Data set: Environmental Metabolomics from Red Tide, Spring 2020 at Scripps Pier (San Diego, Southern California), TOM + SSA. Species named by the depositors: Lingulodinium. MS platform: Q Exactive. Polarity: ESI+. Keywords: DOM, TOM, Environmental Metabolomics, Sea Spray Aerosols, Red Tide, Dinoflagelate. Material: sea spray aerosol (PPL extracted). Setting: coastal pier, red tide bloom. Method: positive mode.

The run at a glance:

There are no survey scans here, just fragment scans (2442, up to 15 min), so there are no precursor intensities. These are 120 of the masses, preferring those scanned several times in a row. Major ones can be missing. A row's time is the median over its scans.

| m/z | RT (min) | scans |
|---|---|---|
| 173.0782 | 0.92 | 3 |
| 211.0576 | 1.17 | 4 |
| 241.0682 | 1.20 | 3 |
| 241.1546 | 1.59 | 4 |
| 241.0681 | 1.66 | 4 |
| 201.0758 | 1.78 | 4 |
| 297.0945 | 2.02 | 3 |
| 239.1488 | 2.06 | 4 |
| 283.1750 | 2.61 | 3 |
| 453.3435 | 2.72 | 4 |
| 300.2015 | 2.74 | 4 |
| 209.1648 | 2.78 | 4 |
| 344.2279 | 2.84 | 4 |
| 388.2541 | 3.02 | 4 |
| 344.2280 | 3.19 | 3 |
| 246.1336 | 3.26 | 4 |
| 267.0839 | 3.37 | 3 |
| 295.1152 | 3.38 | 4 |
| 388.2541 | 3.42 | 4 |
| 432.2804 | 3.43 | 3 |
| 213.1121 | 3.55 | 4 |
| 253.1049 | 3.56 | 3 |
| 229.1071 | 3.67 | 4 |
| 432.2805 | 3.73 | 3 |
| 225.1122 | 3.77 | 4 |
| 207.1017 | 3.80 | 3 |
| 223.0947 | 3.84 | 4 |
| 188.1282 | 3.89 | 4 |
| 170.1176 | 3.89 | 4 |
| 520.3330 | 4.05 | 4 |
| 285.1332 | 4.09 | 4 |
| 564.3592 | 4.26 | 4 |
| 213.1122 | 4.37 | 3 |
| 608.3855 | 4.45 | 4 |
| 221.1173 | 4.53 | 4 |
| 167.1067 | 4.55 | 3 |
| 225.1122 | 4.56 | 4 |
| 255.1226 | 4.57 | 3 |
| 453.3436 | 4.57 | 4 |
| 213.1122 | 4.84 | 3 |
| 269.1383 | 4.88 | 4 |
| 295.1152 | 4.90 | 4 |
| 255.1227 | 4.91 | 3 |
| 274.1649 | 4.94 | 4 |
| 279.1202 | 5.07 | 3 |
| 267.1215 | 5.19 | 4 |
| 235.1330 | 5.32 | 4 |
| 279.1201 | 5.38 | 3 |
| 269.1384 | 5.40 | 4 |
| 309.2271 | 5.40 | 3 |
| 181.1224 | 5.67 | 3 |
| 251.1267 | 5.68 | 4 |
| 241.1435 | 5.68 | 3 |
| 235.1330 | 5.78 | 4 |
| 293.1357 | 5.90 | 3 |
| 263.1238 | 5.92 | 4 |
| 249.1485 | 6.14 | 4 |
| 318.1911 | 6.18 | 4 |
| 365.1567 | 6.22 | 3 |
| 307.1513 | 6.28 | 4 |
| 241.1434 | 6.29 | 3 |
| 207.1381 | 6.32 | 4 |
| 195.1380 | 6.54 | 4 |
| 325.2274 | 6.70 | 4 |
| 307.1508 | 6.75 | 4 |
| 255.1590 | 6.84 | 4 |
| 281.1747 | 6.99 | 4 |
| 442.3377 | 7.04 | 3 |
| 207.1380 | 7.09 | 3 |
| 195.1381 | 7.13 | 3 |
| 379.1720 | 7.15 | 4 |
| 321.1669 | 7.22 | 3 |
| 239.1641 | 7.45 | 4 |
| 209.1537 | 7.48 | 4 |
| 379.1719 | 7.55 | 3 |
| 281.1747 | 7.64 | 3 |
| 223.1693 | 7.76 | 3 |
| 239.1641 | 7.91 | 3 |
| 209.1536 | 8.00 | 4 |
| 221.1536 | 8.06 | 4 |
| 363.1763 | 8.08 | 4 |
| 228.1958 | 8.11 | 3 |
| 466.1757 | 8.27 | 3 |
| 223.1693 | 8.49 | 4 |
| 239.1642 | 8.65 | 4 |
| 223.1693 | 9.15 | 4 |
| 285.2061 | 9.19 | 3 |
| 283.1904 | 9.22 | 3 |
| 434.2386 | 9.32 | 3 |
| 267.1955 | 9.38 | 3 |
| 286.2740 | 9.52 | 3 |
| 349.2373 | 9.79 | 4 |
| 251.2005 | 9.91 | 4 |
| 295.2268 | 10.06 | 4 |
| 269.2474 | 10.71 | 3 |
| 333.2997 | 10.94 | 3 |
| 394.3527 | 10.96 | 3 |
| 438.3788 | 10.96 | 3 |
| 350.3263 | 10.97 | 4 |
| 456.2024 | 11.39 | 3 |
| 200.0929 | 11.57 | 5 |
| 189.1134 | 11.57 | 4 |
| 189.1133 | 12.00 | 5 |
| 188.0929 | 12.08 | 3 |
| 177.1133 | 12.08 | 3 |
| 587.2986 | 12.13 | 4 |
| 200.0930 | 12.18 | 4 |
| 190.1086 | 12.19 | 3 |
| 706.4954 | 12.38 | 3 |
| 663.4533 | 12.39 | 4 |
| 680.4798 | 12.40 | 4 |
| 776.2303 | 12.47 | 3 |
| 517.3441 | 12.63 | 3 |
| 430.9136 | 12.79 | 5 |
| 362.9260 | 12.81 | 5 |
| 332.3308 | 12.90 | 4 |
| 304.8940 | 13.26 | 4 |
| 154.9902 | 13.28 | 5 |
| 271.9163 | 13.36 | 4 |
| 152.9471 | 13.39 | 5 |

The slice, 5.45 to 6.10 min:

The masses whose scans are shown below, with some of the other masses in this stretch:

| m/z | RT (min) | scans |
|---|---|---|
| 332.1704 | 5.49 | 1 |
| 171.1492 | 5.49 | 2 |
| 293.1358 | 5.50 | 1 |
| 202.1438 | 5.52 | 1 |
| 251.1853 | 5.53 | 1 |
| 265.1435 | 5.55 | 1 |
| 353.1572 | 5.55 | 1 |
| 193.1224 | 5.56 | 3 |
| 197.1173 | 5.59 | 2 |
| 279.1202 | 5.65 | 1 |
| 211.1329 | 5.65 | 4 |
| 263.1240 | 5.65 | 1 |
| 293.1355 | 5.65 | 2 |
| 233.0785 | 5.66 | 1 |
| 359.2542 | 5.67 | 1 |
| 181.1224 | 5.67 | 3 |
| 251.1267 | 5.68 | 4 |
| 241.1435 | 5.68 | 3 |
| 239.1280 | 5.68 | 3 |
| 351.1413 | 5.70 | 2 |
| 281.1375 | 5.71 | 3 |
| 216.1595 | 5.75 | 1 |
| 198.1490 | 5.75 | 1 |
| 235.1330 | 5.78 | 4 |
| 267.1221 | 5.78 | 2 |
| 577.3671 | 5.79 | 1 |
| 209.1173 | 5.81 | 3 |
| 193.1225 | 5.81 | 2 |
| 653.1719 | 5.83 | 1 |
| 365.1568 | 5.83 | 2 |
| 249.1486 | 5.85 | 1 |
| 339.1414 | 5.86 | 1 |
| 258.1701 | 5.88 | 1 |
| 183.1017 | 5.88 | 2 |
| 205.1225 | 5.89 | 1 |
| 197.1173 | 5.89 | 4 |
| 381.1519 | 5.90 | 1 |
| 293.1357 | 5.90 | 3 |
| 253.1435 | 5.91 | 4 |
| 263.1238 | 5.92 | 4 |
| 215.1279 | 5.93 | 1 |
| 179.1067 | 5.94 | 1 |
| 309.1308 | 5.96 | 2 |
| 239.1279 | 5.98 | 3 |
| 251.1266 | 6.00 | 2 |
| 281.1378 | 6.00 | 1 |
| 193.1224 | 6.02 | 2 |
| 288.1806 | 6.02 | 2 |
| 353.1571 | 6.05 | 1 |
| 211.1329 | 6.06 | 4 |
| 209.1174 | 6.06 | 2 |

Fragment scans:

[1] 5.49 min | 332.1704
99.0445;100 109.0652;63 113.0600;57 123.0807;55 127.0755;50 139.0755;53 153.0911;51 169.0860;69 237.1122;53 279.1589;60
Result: Likely formula C15H22O7 ([M+NH4]+, ion C15H26NO7+).
Fragment ions: 99.0445 C5H7O2+ | 109.0652 C7H9O+ | 113.0600 C6H9O2+ | 127.0755 C7H11O2+ | 139.0755 C8H11O2+ | 153.0911 C9H13O2+ | 169.0860 C9H13O3+ | 237.1122 C13H17O4+

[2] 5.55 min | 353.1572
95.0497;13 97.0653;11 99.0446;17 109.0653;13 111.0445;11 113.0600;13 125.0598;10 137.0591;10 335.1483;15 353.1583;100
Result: Tentative composition C16H26NaO7+. This ion alone may not settle the call.
Fragment ions: 95.0497 C6H7O+ | 97.0653 C6H9O+ | 99.0446 C5H7O2+ | 109.0653 C7H9O+ | 111.0445 C6H7O2+ | 113.0600 C6H9O2+ | 125.0598 C7H9O2+ | 137.0591 C8H9O2+ | 335.1483 C16H24NaO6+ (H2O lost) | 353.1583 precursor

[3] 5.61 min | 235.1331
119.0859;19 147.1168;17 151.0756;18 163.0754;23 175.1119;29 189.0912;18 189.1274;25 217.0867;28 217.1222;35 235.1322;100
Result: Ion formula C14H19O3+; adduct and structure open.
Fragment ions: 119.0859 C9H11+ | 147.1168 C11H15+ (C3H4O3 lost) | 151.0756 C9H11O2+ (C5H8O lost) | 163.0754 C10H11O2+ (C4H8O lost) | 175.1119 C12H15O+ (C2H4O2 lost) | 189.0912 C12H13O2+ (C2H6O lost) | 189.1274 C13H17O+ (CH2O2 lost) | 217.1222 C14H17O2+ (H2O lost) | 235.1322 precursor

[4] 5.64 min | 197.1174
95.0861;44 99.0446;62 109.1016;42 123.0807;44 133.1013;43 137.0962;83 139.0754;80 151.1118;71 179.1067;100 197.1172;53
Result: Likely formula C11H16O3 ([M+H]+, ion C11H17O3+).
Ranked candidates for C11H16O3 [M+H]+: Loliolide, CC1(C)CC(O)CC2(C)OC(=O)C=C12, p=19% | other, p=81%
Fragment ions: 95.0861 C7H11+ | 99.0446 C5H7O2+ (C6H10O lost) | 109.1016 C8H13+ (C3H4O3 lost) | 133.1013 C10H13+ (CH2O2 + H2O lost) | 137.0962 C9H13O+ (C2H4O2 lost) | 139.0754 C8H11O2+ (C3H6O lost) | 151.1118 C10H15O+ (CH2O2 lost) | 179.1067 C11H15O2+ (H2O lost) | 197.1172 precursor

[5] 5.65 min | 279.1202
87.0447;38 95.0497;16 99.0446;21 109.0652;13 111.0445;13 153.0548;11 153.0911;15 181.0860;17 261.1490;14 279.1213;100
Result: Ion formula C13H20NaO5+; adduct and structure open. This ion alone may not settle the call.
Fragment ions: 87.0447 C4H7O2+ | 95.0497 C6H7O+ | 99.0446 C5H7O2+ | 109.0652 C7H9O+ | 111.0445 C6H7O2+ | 153.0548 C8H9O3+ | 153.0911 C9H13O2+ | 181.0860 C10H13O3+ (C3H7NaO2 lost) | 279.1213 precursor

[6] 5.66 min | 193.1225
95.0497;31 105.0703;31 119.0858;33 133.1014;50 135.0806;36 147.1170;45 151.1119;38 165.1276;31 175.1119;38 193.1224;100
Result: Ion formula C12H17O2+; adduct and structure open.
Fragment ions: 95.0497 C6H7O+ (C6H10O lost) | 105.0703 C8H9+ (C4H8O2 lost) | 119.0858 C9H11+ (C3H6O2 lost) | 133.1014 C10H13+ (C2H4O2 lost) | 147.1170 C11H15+ (CH2O2 lost) | 151.1119 C10H15O+ (C2H2O lost) | 165.1276 C11H17O+ (CO lost) | 175.1119 C12H15O+ (H2O lost) | 193.1224 precursor

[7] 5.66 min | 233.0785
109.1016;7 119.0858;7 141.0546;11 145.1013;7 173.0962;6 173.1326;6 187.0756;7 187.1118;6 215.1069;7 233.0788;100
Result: Ion formula C11H14NaO4+; adduct and structure open. This ion alone may not settle the call.
Fragment ions: 109.1016 C8H13+ | 119.0858 C9H11+ | 141.0546 C7H9O3+ (C4H5NaO lost) | 233.0788 precursor

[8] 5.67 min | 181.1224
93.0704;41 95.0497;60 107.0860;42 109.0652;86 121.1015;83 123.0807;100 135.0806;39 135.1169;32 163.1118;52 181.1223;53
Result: Ion formula C11H17O2+; adduct and structure open.
Fragment ions: 93.0704 C7H9+ (C4H8O2 lost) | 95.0497 C6H7O+ (C5H10O lost) | 107.0860 C8H11+ (C3H6O2 lost) | 109.0652 C7H9O+ (C4H8O lost) | 135.1169 C10H15+ (CH2O2 lost) | 163.1118 C11H15O+ (H2O lost) | 181.1223 precursor

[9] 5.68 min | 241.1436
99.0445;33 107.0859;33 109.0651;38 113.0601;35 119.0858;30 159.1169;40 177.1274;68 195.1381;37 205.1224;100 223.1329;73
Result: Ion formula C13H21O4+; adduct and structure open.
Fragment ions: 99.0445 C5H7O2+ | 107.0859 C8H11+ | 109.0651 C7H9O+ | 113.0601 C6H9O2+ | 119.0858 C9H11+ | 159.1169 C12H15+ | 177.1274 C12H17O+ (CH2O2 + H2O lost) | 195.1381 C12H19O2+ (CH2O2 lost) | 205.1224 C13H17O2+ (2 H2O lost) | 223.1329 C13H19O3+ (H2O lost)

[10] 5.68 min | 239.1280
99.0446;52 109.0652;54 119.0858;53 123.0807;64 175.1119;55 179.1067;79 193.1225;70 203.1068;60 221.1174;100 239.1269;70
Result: Likely formula C13H18O4 ([M+H]+, ion C13H19O4+).
Fragment ions: 99.0446 C5H7O2+ | 109.0652 C7H9O+ | 119.0858 C9H11+ | 175.1119 C12H15O+ (CH2O2 + H2O lost) | 179.1067 C11H15O2+ (C2H4O2 lost) | 193.1225 C12H17O2+ (CH2O2 lost) | 203.1068 C13H15O2+ (2 H2O lost) | 221.1174 C13H17O3+ (H2O lost) | 239.1269 precursor

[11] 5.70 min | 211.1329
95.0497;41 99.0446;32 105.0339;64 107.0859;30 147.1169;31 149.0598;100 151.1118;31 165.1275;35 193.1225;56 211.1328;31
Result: Ion formula C12H19O3+; adduct and structure open.
Fragment ions: 95.0497 C6H7O+ | 99.0446 C5H7O2+ | 105.0339 C7H5O+ | 107.0859 C8H11+ | 147.1169 C11H15+ (CH2O2 + H2O lost) | 149.0598 C9H9O2+ | 151.1118 C10H15O+ (C2H4O2 lost) | 165.1275 C11H17O+ (CH2O2 lost) | 193.1225 C12H17O2+ (H2O lost) | 211.1328 precursor

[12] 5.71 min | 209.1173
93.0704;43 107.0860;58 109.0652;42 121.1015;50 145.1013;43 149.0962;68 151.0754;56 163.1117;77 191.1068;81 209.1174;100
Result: Ion formula C12H17O3+; adduct and structure open.
Fragment ions: 93.0704 C7H9+ | 107.0860 C8H11+ | 109.0652 C7H9O+ | 145.1013 C11H13+ (CH2O2 + H2O lost) | 149.0962 C10H13O+ (C2H4O2 lost) | 151.0754 C9H11O2+ (C3H6O lost) | 163.1117 C11H15O+ (CH2O2 lost) | 191.1068 C12H15O2+ (H2O lost) | 209.1174 precursor

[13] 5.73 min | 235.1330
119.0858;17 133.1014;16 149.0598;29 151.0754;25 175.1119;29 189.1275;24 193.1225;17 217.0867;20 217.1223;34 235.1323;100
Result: Ion formula C14H19O3+; adduct and structure open.
Fragment ions: 119.0858 C9H11+ | 133.1014 C10H13+ | 149.0598 C9H9O2+ (C5H10O lost) | 151.0754 C9H11O2+ (C5H8O lost) | 175.1119 C12H15O+ (C2H4O2 lost) | 189.1275 C13H17O+ (CH2O2 lost) | 193.1225 C12H17O2+ (C2H2O lost) | 217.1223 C14H17O2+ (H2O lost) | 235.1323 precursor

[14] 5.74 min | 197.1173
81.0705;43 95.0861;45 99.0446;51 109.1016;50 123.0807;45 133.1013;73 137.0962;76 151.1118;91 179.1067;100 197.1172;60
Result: Likely formula C11H16O3 ([M+H]+, ion C11H17O3+).
Ranked candidates for C11H16O3 [M+H]+: Loliolide, CC1(C)CC(O)CC2(C)OC(=O)C=C12, p=19% | other, p=81%
Fragment ions: 81.0705 C6H9+ | 95.0861 C7H11+ | 99.0446 C5H7O2+ (C6H10O lost) | 109.1016 C8H13+ (C3H4O3 lost) | 133.1013 C10H13+ (CH2O2 + H2O lost) | 137.0962 C9H13O+ (C2H4O2 lost) | 151.1118 C10H15O+ (CH2O2 lost) | 179.1067 C11H15O2+ (H2O lost) | 197.1172 precursor

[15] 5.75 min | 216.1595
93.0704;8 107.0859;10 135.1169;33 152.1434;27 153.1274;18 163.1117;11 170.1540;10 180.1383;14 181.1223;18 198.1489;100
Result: Likely formula C11H21NO3 ([M+H]+, ion C11H22NO3+).
Ranked candidates for C11H21NO3 [M+H]+: 11-amino-11-oxoundecanoic acid, NC(=O)CCCCCCCCCC(=O)O (in silico), p=19% | 11-amino-2-oxoundecanoic acid, NCCCCCCCCCC(=O)C(=O)O, p=3% | other, p=78%
Fragment ions: 93.0704 C7H9+ | 107.0859 C8H11+ | 135.1169 C10H15+ | 152.1434 C10H18N+ (CH2O2 + H2O lost) | 153.1274 C10H17O+ (CH5NO2 lost) | 163.1117 C11H15O+ (2 H2O + NH3 lost) | 170.1540 C10H20NO+ (CH2O2 lost) | 180.1383 C11H18NO+ (2 H2O lost) | 181.1223 C11H17O2+ (H2O + NH3 lost) | 198.1489 C11H20NO2+ (H2O lost)

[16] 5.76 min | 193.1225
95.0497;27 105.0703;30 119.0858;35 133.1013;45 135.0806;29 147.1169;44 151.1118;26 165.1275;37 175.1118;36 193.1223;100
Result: Ion formula C12H17O2+; adduct and structure open.
Fragment ions: 95.0497 C6H7O+ (C6H10O lost) | 105.0703 C8H9+ (C4H8O2 lost) | 119.0858 C9H11+ (C3H6O2 lost) | 133.1013 C10H13+ (C2H4O2 lost) | 147.1169 C11H15+ (CH2O2 lost) | 151.1118 C10H15O+ (C2H2O lost) | 165.1275 C11H17O+ (CO lost) | 175.1118 C12H15O+ (H2O lost) | 193.1223 precursor

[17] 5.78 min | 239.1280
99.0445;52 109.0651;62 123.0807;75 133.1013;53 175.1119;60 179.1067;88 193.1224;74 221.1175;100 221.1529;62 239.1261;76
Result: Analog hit: artemisinin | CC1CCC2C(C)C(=O)OC3OC4(C)CCC1C32OO4 | [M+H-H2O]+ | delta -26.0157 | -C2H2. (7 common, 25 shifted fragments) That gives C13H19O4+. The link is tentative.
Fragment ions: 99.0445 C5H7O2+ | 109.0651 C7H9O+ | 133.1013 C10H13+ | 175.1119 C12H15O+ (CH2O2 + H2O lost) | 179.1067 C11H15O2+ (C2H4O2 lost) | 193.1224 C12H17O2+ (CH2O2 lost) | 221.1175 C13H17O3+ (H2O lost) | 239.1261 precursor

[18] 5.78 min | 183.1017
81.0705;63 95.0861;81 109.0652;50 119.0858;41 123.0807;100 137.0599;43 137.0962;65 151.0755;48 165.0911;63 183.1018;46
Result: Ion formula C10H15O3+; adduct and structure open.
Fragment ions: 81.0705 C6H9+ | 95.0861 C7H11+ (C3H4O3 lost) | 109.0652 C7H9O+ (C3H6O2 lost) | 119.0858 C9H11+ (CH2O2 + H2O lost) | 137.0599 C8H9O2+ (C2H6O lost) | 137.0962 C9H13O+ (CH2O2 lost) | 151.0755 C9H11O2+ (CH4O lost) | 165.0911 C10H13O2+ (H2O lost) | 183.1018 precursor

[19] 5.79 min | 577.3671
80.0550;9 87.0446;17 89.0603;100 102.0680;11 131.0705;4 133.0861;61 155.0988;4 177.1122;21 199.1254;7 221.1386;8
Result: By mass alone: 133.0861 C6H13O3+, 89.0603 C4H9O2+, 87.0446 C4H7O2+. Commonly read as 133.0861 (polyethylene glycol unit), 89.0603 (polyethylene glycol unit), though other structures fit.

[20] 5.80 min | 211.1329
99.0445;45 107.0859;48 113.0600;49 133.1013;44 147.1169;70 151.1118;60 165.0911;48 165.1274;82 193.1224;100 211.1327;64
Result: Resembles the [M+H]+ spectrum of Methyl jasmonate (CCC=CCC1C(=O)CCC1CC(=O)OC, m/z 225.1485); the precursor differs by -CH2. (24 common, 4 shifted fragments) So [M+H]+ of C12H18O3. The formula is firmer than the structure.
Fragment ions: 107.0859 C8H11+ | 133.1013 C10H13+ (C2H6O3 lost) | 147.1169 C11H15+ (CH2O2 + H2O lost) | 151.1118 C10H15O+ (C2H4O2 lost) | 165.0911 C10H13O2+ (C2H6O lost) | 165.1274 C11H17O+ (CH2O2 lost) | 193.1224 C12H17O2+ (H2O lost) | 211.1327 precursor

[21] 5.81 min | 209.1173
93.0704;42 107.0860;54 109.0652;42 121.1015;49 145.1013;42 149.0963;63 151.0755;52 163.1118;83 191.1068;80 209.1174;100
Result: Ion formula C12H17O3+; adduct and structure open.
Fragment ions: 93.0704 C7H9+ | 107.0860 C8H11+ | 109.0652 C7H9O+ | 145.1013 C11H13+ (CH2O2 + H2O lost) | 149.0963 C10H13O+ (C2H4O2 lost) | 151.0755 C9H11O2+ (C3H6O lost) | 163.1118 C11H15O+ (CH2O2 lost) | 191.1068 C12H15O2+ (H2O lost) | 209.1174 precursor

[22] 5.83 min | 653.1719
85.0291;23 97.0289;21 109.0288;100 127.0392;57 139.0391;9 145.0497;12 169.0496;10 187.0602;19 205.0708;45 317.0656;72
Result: Tentative composition C29H33O17+.
Fragment ions: 85.0291 C4H5O2+ | 97.0289 C5H5O2+ | 109.0288 C6H5O2+ | 127.0392 C6H7O3+ | 139.0391 C7H7O3+ | 145.0497 C6H9O4+ | 169.0496 C8H9O4+ | 187.0602 C8H11O5+ | 205.0708 C8H13O6+ | 317.0656 C16H13O7+

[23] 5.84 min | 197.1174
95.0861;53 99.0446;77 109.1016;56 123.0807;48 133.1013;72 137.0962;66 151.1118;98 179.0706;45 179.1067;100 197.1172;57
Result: Ion formula C11H17O3+; adduct and structure open.
Fragment ions: 95.0861 C7H11+ | 99.0446 C5H7O2+ (C6H10O lost) | 109.1016 C8H13+ (C3H4O3 lost) | 133.1013 C10H13+ (CH2O2 + H2O lost) | 137.0962 C9H13O+ (C2H4O2 lost) | 151.1118 C10H15O+ (CH2O2 lost) | 179.1067 C11H15O2+ (H2O lost) | 197.1172 precursor

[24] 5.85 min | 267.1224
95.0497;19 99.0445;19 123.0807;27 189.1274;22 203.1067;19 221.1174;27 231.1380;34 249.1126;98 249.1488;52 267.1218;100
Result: Ion formula C14H19O5+; adduct and structure open.
Fragment ions: 95.0497 C6H7O+ | 99.0445 C5H7O2+ | 189.1274 C13H17O+ (CH2O4 lost) | 203.1067 C13H15O2+ (CH2O2 + H2O lost) | 221.1174 C13H17O3+ (CH2O2 lost) | 249.1126 C14H17O4+ (H2O lost) | 267.1218 precursor

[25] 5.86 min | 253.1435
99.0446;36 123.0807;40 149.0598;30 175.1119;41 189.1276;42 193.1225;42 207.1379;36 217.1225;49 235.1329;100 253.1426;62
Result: Likely formula C14H20O4 ([M+H]+, ion C14H21O4+).
Fragment ions: 99.0446 C5H7O2+ | 149.0598 C9H9O2+ | 175.1119 C12H15O+ (C2H6O3 lost) | 189.1276 C13H17O+ (CH2O2 + H2O lost) | 193.1225 C12H17O2+ (C2H4O2 lost) | 207.1379 C13H19O2+ (CH2O2 lost) | 217.1225 C14H17O2+ (2 H2O lost) | 235.1329 C14H19O3+ (H2O lost) | 253.1426 precursor

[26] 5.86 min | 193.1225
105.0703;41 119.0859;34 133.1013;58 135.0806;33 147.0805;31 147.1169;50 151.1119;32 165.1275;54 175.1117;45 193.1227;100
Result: Ion formula C12H17O2+; adduct and structure open.
Fragment ions: 105.0703 C8H9+ (C4H8O2 lost) | 119.0859 C9H11+ (C3H6O2 lost) | 133.1013 C10H13+ (C2H4O2 lost) | 147.0805 C10H11O+ (C2H6O lost) | 147.1169 C11H15+ (CH2O2 lost) | 151.1119 C10H15O+ (C2H2O lost) | 165.1275 C11H17O+ (CO lost) | 175.1117 C12H15O+ (H2O lost) | 193.1227 precursor

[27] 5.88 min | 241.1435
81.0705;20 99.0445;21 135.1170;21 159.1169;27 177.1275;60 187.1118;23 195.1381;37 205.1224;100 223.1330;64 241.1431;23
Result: Ion formula C13H21O4+; adduct and structure open.
Fragment ions: 81.0705 C6H9+ | 99.0445 C5H7O2+ | 135.1170 C10H15+ | 159.1169 C12H15+ | 177.1275 C12H17O+ (CH2O2 + H2O lost) | 187.1118 C13H15O+ (3 H2O lost) | 195.1381 C12H19O2+ (CH2O2 lost) | 205.1224 C13H17O2+ (2 H2O lost) | 223.1330 C13H19O3+ (H2O lost) | 241.1431 precursor

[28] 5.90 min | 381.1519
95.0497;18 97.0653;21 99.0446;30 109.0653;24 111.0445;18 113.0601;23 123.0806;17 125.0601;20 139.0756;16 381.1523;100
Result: Tentative composition C17H26NaO8+.
Fragment ions: 95.0497 C6H7O+ | 97.0653 C6H9O+ | 99.0446 C5H7O2+ | 109.0653 C7H9O+ | 111.0445 C6H7O2+ | 113.0601 C6H9O2+ | 125.0601 C7H9O2+ | 139.0756 C8H11O2+ | 381.1523 precursor

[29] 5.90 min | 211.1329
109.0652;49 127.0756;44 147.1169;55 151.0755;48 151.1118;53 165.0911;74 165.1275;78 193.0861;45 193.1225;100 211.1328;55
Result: Likely formula C12H18O3 ([M+H]+, ion C12H19O3+).
Fragment ions: 109.0652 C7H9O+ | 127.0756 C7H11O2+ (C5H8O lost) | 147.1169 C11H15+ (CH2O2 + H2O lost) | 151.0755 C9H11O2+ (C3H8O lost) | 151.1118 C10H15O+ (C2H4O2 lost) | 165.0911 C10H13O2+ (C2H6O lost) | 165.1275 C11H17O+ (CH2O2 lost) | 193.1225 C12H17O2+ (H2O lost) | 211.1328 precursor

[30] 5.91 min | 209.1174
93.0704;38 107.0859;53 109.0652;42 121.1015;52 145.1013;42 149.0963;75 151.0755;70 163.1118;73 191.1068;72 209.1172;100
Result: Ion formula C12H17O3+; adduct and structure open.
Fragment ions: 93.0704 C7H9+ | 107.0859 C8H11+ | 109.0652 C7H9O+ | 145.1013 C11H13+ (CH2O2 + H2O lost) | 149.0963 C10H13O+ (C2H4O2 lost) | 151.0755 C9H11O2+ (C3H6O lost) | 163.1118 C11H15O+ (CH2O2 lost) | 191.1068 C12H15O2+ (H2O lost) | 209.1172 precursor

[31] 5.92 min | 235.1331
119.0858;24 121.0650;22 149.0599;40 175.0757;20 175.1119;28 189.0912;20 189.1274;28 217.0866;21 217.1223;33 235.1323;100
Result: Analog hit: artemisinin | CC1CCC2C(C)C(=O)OC3OC4(C)CCC1C32OO4 | [M+H-H2O]+ | delta -30.0106 | -CH2O. 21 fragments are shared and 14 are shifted. Ion formula C14H19O3+. The formula is firmer than the structure.
Fragment ions: 119.0858 C9H11+ | 121.0650 C8H9O+ | 175.1119 C12H15O+ (C2H4O2 lost) | 189.0912 C12H13O2+ (C2H6O lost) | 189.1274 C13H17O+ (CH2O2 lost) | 217.1223 C14H17O2+ (H2O lost) | 235.1323 precursor

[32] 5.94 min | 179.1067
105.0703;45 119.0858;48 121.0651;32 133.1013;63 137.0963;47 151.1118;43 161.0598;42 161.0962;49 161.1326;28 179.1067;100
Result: Ion formula C11H15O2+; adduct and structure open. Possibly formed in the source.
Fragment ions: 105.0703 C8H9+ (C3H6O2 lost) | 119.0858 C9H11+ (C2H4O2 lost) | 121.0651 C8H9O+ (C3H6O lost) | 133.1013 C10H13+ (CH2O2 lost) | 137.0963 C9H13O+ (C2H2O lost) | 151.1118 C10H15O+ (CO lost) | 161.0962 C11H13O+ (H2O lost) | 179.1067 precursor

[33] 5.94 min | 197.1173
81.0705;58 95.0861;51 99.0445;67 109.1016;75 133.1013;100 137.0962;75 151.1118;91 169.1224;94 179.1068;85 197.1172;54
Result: Ion formula C11H17O3+; adduct and structure open.
Fragment ions: 81.0705 C6H9+ | 95.0861 C7H11+ | 99.0445 C5H7O2+ (C6H10O lost) | 109.1016 C8H13+ (C3H4O3 lost) | 133.1013 C10H13+ (CH2O2 + H2O lost) | 137.0962 C9H13O+ (C2H4O2 lost) | 151.1118 C10H15O+ (CH2O2 lost) | 169.1224 C10H17O2+ (CO lost) | 179.1068 C11H15O2+ (H2O lost) | 197.1172 precursor

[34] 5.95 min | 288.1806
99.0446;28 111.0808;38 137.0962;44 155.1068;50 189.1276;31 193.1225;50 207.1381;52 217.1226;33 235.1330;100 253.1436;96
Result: Likely formula C14H22O5 ([M+NH4]+, ion C14H26NO5+).
Fragment ions: 99.0446 C5H7O2+ | 111.0808 C7H11O+ | 137.0962 C9H13O+ | 155.1068 C9H15O2+ | 189.1276 C13H17O+ | 193.1225 C12H17O2+ | 207.1381 C13H19O2+ | 217.1226 C14H17O2+ | 235.1330 C14H19O3+ (2 H2O + NH3 lost) | 253.1436 C14H21O4+ (H2O + NH3 lost)

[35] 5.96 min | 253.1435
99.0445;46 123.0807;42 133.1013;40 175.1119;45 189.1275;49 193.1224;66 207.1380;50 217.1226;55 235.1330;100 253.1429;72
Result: Ion formula C14H21O4+; adduct and structure open.
Fragment ions: 99.0445 C5H7O2+ | 133.1013 C10H13+ | 175.1119 C12H15O+ (C2H6O3 lost) | 189.1275 C13H17O+ (CH2O2 + H2O lost) | 193.1224 C12H17O2+ (C2H4O2 lost) | 207.1380 C13H19O2+ (CH2O2 lost) | 217.1226 C14H17O2+ (2 H2O lost) | 235.1330 C14H19O3+ (H2O lost) | 253.1429 precursor

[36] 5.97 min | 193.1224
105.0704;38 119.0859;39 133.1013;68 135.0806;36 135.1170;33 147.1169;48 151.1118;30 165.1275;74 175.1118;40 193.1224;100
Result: Ion formula C12H17O2+; adduct and structure open.
Fragment ions: 105.0704 C8H9+ (C4H8O2 lost) | 119.0859 C9H11+ (C3H6O2 lost) | 133.1013 C10H13+ (C2H4O2 lost) | 135.1170 C10H15+ (C2H2O2 lost) | 147.1169 C11H15+ (CH2O2 lost) | 151.1118 C10H15O+ (C2H2O lost) | 165.1275 C11H17O+ (CO lost) | 175.1118 C12H15O+ (H2O lost) | 193.1224 precursor

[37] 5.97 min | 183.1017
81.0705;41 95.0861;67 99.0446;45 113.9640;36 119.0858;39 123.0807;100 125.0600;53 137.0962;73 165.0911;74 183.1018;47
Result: Ion formula C10H15O3+; adduct and structure open.
Fragment ions: 81.0705 C6H9+ | 95.0861 C7H11+ (C3H4O3 lost) | 99.0446 C5H7O2+ (C5H8O lost) | 119.0858 C9H11+ (CH2O2 + H2O lost) | 125.0600 C7H9O2+ (C3H6O lost) | 137.0962 C9H13O+ (CH2O2 lost) | 165.0911 C10H13O2+ (H2O lost) | 183.1018 precursor

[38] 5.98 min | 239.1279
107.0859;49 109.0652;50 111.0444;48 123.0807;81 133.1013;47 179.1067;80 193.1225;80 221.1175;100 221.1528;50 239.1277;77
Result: Ion formula C13H19O4+; adduct and structure open.
Fragment ions: 107.0859 C8H11+ | 109.0652 C7H9O+ | 111.0444 C6H7O2+ | 133.1013 C10H13+ | 179.1067 C11H15O2+ (C2H4O2 lost) | 193.1225 C12H17O2+ (CH2O2 lost) | 221.1175 C13H17O3+ (H2O lost) | 239.1277 precursor

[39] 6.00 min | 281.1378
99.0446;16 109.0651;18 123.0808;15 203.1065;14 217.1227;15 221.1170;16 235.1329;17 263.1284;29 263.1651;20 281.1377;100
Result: Ion formula C15H21O5+; adduct and structure open.
Fragment ions: 99.0446 C5H7O2+ | 109.0651 C7H9O+ | 203.1065 C13H15O2+ (C2H6O3 lost) | 217.1227 C14H17O2+ (CH2O2 + H2O lost) | 221.1170 C13H17O3+ (C2H4O2 lost) | 235.1329 C14H19O3+ (CH2O2 lost) | 263.1284 C15H19O4+ (H2O lost) | 281.1377 precursor

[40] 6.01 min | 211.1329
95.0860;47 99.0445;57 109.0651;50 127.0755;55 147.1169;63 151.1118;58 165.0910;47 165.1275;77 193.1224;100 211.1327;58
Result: Likely formula C12H18O3 ([M+H]+, ion C12H19O3+).
Fragment ions: 95.0860 C7H11+ | 99.0445 C5H7O2+ | 109.0651 C7H9O+ | 127.0755 C7H11O2+ (C5H8O lost) | 147.1169 C11H15+ (CH2O2 + H2O lost) | 151.1118 C10H15O+ (C2H4O2 lost) | 165.0910 C10H13O2+ (C2H6O lost) | 165.1275 C11H17O+ (CH2O2 lost) | 193.1224 C12H17O2+ (H2O lost) | 211.1327 precursor

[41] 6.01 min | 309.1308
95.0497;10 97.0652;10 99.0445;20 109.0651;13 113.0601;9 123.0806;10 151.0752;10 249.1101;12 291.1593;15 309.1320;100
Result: Ion formula C14H22NaO6+; adduct and structure open. This ion alone may not settle the call.
Fragment ions: 95.0497 C6H7O+ | 97.0652 C6H9O+ | 99.0445 C5H7O2+ | 109.0651 C7H9O+ | 113.0601 C6H9O2+ | 151.0752 C9H11O2+ | 249.1101 C12H18NaO4+ (C2H4O2 lost) | 309.1320 precursor

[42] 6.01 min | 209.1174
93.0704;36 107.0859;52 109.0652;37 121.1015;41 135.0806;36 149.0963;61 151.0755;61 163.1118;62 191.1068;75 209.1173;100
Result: Ion formula C12H17O3+; adduct and structure open.
Fragment ions: 93.0704 C7H9+ | 107.0859 C8H11+ | 109.0652 C7H9O+ | 149.0963 C10H13O+ (C2H4O2 lost) | 151.0755 C9H11O2+ (C3H6O lost) | 163.1118 C11H15O+ (CH2O2 lost) | 191.1068 C12H15O2+ (H2O lost) | 209.1173 precursor

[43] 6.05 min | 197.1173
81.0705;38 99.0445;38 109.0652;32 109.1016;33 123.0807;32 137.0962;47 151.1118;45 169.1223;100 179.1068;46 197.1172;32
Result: Ion formula C11H17O3+; adduct and structure open.
Fragment ions: 81.0705 C6H9+ | 99.0445 C5H7O2+ (C6H10O lost) | 109.0652 C7H9O+ (C4H8O2 lost) | 109.1016 C8H13+ (C3H4O3 lost) | 137.0962 C9H13O+ (C2H4O2 lost) | 151.1118 C10H15O+ (CH2O2 lost) | 169.1223 C10H17O2+ (CO lost) | 179.1068 C11H15O2+ (H2O lost) | 197.1172 precursor

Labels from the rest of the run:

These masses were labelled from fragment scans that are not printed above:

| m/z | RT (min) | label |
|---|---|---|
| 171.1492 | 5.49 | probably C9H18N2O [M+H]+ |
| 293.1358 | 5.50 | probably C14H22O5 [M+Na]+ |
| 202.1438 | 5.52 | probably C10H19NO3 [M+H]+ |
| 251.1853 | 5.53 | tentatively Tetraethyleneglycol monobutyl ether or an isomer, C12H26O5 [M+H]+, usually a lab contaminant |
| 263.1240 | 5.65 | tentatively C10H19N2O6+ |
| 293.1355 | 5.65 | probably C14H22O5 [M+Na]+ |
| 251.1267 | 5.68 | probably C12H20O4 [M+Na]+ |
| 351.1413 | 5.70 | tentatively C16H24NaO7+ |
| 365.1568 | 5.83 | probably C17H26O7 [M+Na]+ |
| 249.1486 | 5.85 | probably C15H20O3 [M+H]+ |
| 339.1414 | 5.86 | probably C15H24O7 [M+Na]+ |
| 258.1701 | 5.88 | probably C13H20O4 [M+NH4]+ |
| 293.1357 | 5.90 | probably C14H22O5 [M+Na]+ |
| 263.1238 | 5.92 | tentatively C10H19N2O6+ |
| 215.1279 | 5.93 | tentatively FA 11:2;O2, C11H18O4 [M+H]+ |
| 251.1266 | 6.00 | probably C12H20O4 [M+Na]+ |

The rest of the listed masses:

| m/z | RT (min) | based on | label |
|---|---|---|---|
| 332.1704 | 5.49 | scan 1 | probably C15H22O7 [M+NH4]+ |
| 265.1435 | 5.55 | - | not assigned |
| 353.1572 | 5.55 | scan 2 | tentatively C16H26NaO7+ |
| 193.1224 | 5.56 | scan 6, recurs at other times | C12H17O2+ (perhaps background, or a peak's tail) |
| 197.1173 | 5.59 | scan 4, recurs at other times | probably C11H16O3 [M+H]+ (perhaps background, or a peak's tail) |
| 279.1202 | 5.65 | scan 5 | probably C13H20NaO5+ |
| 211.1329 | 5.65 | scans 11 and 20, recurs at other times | probably C12H18O3 [M+H]+ (perhaps background, or a peak's tail) |
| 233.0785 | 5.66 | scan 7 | probably C11H14NaO4+ |
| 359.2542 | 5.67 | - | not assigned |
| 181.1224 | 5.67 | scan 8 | C11H17O2+ |
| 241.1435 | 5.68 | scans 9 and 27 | C13H21O4+ |
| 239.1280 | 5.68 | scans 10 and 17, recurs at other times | probably C13H18O4 [M+H]+ (perhaps background, or a peak's tail) |
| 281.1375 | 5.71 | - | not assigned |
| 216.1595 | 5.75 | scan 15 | probably C11H21NO3 [M+H]+ |
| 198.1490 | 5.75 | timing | probably [M+H-H2O]+ of the molecule that gives 216.1595 (C11H21NO3) |
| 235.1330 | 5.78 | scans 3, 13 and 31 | C14H19O3+ |
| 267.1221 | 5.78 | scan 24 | C14H19O5+ |
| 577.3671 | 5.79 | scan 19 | not assigned |
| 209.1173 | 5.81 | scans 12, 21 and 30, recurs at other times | C12H17O3+ (perhaps background, or a peak's tail) |
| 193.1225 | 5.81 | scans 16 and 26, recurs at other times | C12H17O2+ (perhaps background, or a peak's tail) |
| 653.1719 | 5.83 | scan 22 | tentatively C29H33O17+ |
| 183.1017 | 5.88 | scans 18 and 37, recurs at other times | C10H15O3+ (perhaps background, or a peak's tail) |
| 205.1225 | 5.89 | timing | probably [M+H-2H2O]+ of the molecule that gives 258.1701 (C13H20O4) |
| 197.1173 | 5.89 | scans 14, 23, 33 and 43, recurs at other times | probably C11H16O3 [M+H]+ (perhaps background, or a peak's tail) |
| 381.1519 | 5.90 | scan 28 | tentatively C17H26NaO8+ |
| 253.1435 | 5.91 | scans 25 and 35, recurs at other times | probably C14H20O4 [M+H]+ (perhaps background, or a peak's tail) |
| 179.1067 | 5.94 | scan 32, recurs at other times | C11H15O2+ (perhaps background, or a peak's tail) |
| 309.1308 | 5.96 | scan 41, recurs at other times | probably C14H22NaO6+ (perhaps background, or a peak's tail) |
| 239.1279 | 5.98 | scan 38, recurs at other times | C13H19O4+ (perhaps background, or a peak's tail) |
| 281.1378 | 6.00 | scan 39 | C15H21O5+ |
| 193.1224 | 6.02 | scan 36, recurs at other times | C12H17O2+ (perhaps background, or a peak's tail) |
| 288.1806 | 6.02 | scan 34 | probably C14H22O5 [M+NH4]+ |
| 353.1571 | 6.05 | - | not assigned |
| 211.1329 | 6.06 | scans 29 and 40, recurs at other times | probably C12H18O3 [M+H]+ (perhaps background, or a peak's tail) |
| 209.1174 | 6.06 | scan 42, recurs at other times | C12H17O3+ (perhaps background, or a peak's tail) |

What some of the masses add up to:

- At 5.75 min, 2 masses probably come from one molecule, C11H21NO3: 216.1595 [M+H]+ and 198.1490 [M+H-H2O]+.
- At 5.88 min, 2 masses probably come from one molecule, C13H20O4: 258.1701 [M+NH4]+ and 205.1225 [M+H-2H2O]+.